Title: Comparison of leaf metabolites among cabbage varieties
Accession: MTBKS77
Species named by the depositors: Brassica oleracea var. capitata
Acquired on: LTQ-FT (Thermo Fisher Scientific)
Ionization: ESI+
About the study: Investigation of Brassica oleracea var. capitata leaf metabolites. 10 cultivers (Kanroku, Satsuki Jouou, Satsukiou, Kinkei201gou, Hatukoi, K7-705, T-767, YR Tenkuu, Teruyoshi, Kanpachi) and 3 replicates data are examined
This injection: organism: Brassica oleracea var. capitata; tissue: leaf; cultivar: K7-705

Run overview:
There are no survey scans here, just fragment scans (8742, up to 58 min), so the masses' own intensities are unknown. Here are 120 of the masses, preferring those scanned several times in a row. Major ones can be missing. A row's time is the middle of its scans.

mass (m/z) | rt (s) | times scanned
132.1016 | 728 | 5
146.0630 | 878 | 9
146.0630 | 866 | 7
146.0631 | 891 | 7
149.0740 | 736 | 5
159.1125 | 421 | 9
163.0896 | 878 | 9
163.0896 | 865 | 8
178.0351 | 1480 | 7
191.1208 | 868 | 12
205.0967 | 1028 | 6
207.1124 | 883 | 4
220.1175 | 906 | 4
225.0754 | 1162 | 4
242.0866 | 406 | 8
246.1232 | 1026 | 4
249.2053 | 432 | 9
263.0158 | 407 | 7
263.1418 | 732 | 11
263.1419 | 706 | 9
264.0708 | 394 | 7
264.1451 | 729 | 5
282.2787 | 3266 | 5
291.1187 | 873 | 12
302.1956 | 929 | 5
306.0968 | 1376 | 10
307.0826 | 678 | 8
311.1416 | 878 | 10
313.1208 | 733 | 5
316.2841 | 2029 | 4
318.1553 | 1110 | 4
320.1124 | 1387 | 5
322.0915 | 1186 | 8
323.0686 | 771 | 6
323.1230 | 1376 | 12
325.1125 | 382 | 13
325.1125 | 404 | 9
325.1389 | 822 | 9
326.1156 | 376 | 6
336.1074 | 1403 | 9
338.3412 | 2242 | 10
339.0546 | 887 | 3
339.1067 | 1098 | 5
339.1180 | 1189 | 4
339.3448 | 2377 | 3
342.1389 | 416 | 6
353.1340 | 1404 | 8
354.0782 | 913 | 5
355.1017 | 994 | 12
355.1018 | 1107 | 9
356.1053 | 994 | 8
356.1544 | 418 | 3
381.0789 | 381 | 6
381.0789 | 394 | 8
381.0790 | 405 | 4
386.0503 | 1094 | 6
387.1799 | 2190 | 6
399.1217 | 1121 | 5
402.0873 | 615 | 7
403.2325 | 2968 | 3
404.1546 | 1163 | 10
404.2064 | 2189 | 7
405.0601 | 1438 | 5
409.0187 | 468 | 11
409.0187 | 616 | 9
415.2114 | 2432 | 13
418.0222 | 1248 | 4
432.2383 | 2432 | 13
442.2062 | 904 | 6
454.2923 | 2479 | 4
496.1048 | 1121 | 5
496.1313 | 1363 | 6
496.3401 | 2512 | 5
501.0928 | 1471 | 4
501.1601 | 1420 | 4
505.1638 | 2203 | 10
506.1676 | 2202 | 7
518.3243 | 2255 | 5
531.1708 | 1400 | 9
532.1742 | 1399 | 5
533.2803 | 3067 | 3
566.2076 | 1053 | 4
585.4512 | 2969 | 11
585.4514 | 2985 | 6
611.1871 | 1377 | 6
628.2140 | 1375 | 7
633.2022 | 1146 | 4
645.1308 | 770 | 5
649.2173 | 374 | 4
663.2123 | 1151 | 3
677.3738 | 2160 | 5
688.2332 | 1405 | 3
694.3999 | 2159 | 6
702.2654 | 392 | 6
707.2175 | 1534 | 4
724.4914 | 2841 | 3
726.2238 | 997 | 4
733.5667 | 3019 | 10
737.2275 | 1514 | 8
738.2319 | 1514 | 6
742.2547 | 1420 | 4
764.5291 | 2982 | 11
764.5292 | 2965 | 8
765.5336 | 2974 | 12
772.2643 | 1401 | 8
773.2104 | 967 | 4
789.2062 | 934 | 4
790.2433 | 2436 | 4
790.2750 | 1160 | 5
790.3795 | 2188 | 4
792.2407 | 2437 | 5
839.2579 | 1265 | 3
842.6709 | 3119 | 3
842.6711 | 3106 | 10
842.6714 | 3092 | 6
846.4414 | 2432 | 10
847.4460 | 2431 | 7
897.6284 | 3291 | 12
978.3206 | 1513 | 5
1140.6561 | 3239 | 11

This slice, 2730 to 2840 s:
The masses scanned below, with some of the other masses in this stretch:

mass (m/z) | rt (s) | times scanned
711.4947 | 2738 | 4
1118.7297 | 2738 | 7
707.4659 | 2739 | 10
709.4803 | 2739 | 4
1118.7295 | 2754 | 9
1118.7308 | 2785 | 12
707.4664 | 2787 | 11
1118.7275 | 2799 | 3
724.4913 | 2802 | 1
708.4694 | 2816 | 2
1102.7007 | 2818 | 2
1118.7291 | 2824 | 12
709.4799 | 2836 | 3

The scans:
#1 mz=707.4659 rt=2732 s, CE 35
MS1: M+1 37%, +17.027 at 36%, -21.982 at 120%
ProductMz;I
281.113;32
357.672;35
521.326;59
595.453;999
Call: Ion formula probably C38H69NaO8P+. Another ion of the same compound would help confirm this.

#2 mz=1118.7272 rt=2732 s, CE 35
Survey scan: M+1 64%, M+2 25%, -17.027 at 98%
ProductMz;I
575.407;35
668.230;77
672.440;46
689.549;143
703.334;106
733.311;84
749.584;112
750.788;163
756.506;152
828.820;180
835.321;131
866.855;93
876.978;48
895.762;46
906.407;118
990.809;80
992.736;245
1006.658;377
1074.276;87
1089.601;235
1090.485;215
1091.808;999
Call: Ion formula probably C60H96N9O11+. Another ion of the same compound would help confirm this. Much of the strong signal is not assigned to this ion.

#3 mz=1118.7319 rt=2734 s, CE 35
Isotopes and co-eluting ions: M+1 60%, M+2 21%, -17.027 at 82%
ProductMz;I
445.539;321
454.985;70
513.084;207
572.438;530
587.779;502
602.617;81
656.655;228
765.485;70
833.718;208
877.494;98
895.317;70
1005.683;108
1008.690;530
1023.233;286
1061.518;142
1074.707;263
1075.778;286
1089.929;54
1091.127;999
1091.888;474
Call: Ion formula probably C60H96N9O11+. Another ion of the same compound would help confirm this. Much of the strong signal is not assigned to this ion.

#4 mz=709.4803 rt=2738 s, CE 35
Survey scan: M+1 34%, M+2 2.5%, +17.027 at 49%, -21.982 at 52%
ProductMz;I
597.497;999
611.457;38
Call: Ion formula probably C40H70O8P+.

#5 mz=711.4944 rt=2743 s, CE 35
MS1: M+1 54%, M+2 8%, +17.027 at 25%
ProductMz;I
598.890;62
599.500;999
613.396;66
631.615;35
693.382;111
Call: Ion formula probably C40H72O8P+.
Candidates for C40H71O8P [M+H]+, with the chance of each: CCC=CCC=CCC=CCCCCCCCCCC(=O)OC(COC(=O)CCCCCCCC=CCCCCCC)COP(=O)(O)OC: 0.14; CCC=CCC=CCC=CCCCCCC(=O)OC(COC(=O)CCCCCCCCCC=CCCCCCCCC)COP(=O)(O)OC: 0.05; CCCCCC=CCC=CCCCCCCCC(=O)OCC(COP(=O)(O)OC)OC(=O)CCCCCCCC=CCC=CCCCCC: 0.05; CCCCC=CCCCCCCCC(=O)OCC(COP(=O)(O)OC)OC(=O)CCCCCCCCC=CCC=CCC=CCCCCC: 0.05; CCC=CCC=CCC=CCCCCCCCC(=O)OC(COC(=O)CCCCCCCC=CCCCCCCCC)COP(=O)(O)OC: 0.04; not listed: 0.67
Peaks: m/z 613.396 C37H58O5P+

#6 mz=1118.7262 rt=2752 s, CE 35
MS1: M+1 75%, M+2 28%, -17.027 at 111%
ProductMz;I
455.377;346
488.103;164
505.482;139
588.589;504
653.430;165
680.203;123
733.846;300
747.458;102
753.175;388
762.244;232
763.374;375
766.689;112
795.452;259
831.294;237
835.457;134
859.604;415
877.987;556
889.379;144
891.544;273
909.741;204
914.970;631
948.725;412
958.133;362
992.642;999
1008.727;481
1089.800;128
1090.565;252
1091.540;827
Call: Ion formula probably C60H96N9O11+. Another ion of the same compound would help confirm this. Much of the strong signal is not assigned to this ion.

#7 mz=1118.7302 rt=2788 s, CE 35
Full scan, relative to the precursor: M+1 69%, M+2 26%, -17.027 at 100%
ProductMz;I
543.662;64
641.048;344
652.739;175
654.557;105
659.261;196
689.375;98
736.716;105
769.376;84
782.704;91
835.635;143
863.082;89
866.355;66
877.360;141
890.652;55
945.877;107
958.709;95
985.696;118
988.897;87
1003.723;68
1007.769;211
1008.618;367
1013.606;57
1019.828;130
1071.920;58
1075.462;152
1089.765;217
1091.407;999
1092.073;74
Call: Ion formula probably C60H96N9O11+. Another ion of the same compound would help confirm this. Much of the strong signal is not assigned to this ion.

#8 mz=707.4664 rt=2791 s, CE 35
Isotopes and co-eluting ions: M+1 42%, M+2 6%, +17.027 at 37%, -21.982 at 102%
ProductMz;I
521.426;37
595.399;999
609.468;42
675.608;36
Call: Ion formula probably C38H69NaO8P+. Another ion of the same compound would help confirm this.

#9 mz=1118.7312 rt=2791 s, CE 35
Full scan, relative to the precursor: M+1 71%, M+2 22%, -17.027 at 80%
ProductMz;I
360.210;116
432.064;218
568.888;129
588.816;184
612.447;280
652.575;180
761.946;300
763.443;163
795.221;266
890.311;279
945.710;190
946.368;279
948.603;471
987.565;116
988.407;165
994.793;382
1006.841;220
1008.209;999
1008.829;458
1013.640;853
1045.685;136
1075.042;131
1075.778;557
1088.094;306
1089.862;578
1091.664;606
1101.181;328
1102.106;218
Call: Ion formula probably C60H96N9O11+. Another ion of the same compound would help confirm this. Much of the strong signal is not assigned to this ion.

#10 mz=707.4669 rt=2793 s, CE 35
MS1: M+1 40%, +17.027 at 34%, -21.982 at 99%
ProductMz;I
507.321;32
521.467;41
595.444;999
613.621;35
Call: Tentatively the lipid PA 35:3 (C38H69O8P, [M+Na]+). Another ion of the same compound would help confirm this.

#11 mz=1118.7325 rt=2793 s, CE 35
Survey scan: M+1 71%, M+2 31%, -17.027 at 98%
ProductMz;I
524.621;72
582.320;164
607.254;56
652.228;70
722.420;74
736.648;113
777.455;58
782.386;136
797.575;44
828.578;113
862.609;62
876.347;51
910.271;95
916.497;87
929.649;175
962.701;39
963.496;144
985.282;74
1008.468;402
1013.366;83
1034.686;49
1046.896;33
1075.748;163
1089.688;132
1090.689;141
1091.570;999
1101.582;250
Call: Ion formula probably C60H96N9O11+. Another ion of the same compound would help confirm this. Much of the strong signal is not assigned to this ion.

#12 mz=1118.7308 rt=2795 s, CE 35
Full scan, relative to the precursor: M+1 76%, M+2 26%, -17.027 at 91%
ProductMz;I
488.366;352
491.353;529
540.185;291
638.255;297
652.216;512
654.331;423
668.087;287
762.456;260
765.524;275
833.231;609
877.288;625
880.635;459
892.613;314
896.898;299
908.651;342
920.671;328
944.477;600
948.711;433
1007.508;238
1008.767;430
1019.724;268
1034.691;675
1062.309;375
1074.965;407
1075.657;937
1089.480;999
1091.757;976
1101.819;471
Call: Ion formula probably C60H96N9O11+. Another ion of the same compound would help confirm this.

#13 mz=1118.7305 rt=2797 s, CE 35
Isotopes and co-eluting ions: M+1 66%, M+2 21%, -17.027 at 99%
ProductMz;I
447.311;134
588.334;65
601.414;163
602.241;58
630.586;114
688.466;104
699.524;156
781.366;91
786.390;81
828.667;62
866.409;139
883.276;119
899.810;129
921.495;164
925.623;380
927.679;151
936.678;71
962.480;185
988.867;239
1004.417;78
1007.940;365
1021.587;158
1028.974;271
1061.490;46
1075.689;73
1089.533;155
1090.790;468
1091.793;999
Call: Ion formula probably C60H96N9O11+. Another ion of the same compound would help confirm this. Much of the strong signal is not assigned to this ion.

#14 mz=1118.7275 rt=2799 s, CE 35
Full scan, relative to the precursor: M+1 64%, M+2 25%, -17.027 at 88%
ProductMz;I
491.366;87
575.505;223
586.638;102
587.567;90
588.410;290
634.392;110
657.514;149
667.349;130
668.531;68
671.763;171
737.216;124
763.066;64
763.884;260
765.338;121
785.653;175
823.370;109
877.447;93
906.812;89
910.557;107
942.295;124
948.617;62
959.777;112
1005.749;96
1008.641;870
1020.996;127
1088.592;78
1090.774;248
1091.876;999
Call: Ion formula probably C60H96N9O11+. Another ion of the same compound would help confirm this. Much of the strong signal is not assigned to this ion.

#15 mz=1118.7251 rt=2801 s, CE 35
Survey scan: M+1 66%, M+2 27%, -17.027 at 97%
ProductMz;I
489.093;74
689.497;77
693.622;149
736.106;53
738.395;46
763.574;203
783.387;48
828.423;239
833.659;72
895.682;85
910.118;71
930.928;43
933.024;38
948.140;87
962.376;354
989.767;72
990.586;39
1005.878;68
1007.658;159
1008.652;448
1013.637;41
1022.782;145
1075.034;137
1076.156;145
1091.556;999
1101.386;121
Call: Ion formula probably C60H96N9O11+. Another ion of the same compound would help confirm this. Much of the strong signal is not assigned to this ion.

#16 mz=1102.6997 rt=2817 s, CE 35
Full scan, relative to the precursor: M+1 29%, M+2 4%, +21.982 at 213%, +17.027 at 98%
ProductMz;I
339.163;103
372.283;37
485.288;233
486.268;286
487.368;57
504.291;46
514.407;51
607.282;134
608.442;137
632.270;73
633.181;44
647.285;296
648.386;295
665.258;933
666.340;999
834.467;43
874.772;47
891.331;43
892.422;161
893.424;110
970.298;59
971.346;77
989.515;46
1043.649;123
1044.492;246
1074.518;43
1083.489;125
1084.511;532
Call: [M+H]+ of C60H92N8O11; a weak lead is Aureobasidin A, CCC(C)C1NC(=O)C2CCCN2C(=O)C(Cc2ccccc2)N(C)C(=O)C(Cc2ccccc2)NC(=O)C(C(C)C)N(C)C(=O)C(C(C)CC)OC(=O)C(C(C)(C)O)N(C)C(=O)C(CC(C)C)NC(=O)C(C(C)C)N(C)C1=O or something close to it. What was isolated is the M+1 isotope of that ion.

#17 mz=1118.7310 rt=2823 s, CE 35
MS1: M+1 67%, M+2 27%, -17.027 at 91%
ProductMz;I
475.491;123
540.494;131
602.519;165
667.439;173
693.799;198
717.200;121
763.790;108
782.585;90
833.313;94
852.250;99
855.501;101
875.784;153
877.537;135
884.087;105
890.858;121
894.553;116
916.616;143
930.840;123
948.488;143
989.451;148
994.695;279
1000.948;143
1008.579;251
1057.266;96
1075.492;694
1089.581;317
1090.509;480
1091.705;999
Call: Ion formula probably C60H96N9O11+. Another ion of the same compound would help confirm this. Much of the strong signal is not assigned to this ion.

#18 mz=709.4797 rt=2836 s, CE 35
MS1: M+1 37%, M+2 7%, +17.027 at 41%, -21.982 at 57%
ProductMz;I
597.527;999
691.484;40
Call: Ion formula probably C40H70O8P+. A better scan would help confirm this. Much of the strong signal is not assigned to this ion.

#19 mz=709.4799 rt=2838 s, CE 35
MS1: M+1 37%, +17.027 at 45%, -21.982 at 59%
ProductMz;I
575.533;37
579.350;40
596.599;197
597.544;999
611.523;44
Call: Ion formula probably C40H70O8P+. A better scan would help confirm this. Much of the strong signal is not assigned to this ion.

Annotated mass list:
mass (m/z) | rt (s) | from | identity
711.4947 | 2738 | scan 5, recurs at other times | tentatively C40H72O8P+ (perhaps background, or a peak's tail)
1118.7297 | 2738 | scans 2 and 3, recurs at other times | tentatively C60H96N9O11+ (the spectrum may be mixed) (perhaps background, or a peak's tail)
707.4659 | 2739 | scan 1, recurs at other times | tentatively C38H69NaO8P+ (perhaps background, or a peak's tail)
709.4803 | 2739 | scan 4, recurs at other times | tentatively C40H70O8P+ (perhaps background, or a peak's tail)
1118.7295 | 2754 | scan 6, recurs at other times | tentatively C60H96N9O11+ (the spectrum may be mixed) (perhaps background, or a peak's tail)
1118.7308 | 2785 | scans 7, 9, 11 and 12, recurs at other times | tentatively C60H96N9O11+ (the spectrum may be mixed) (perhaps background, or a peak's tail)
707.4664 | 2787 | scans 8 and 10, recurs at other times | tentatively PA 35:3, C38H69O8P [M+Na]+ (perhaps background, or a peak's tail)
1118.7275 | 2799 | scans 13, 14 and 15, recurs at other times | tentatively C60H96N9O11+ (the spectrum may be mixed) (perhaps background, or a peak's tail)
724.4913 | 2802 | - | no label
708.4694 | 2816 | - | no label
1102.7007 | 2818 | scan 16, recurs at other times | perhaps an isotope peak of C60H93N8O11+ (perhaps background, or a peak's tail)
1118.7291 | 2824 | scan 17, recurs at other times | tentatively C60H96N9O11+ (the spectrum may be mixed) (perhaps background, or a peak's tail)
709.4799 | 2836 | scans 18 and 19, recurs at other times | tentatively C40H70O8P+ (the spectrum may be mixed) (perhaps background, or a peak's tail)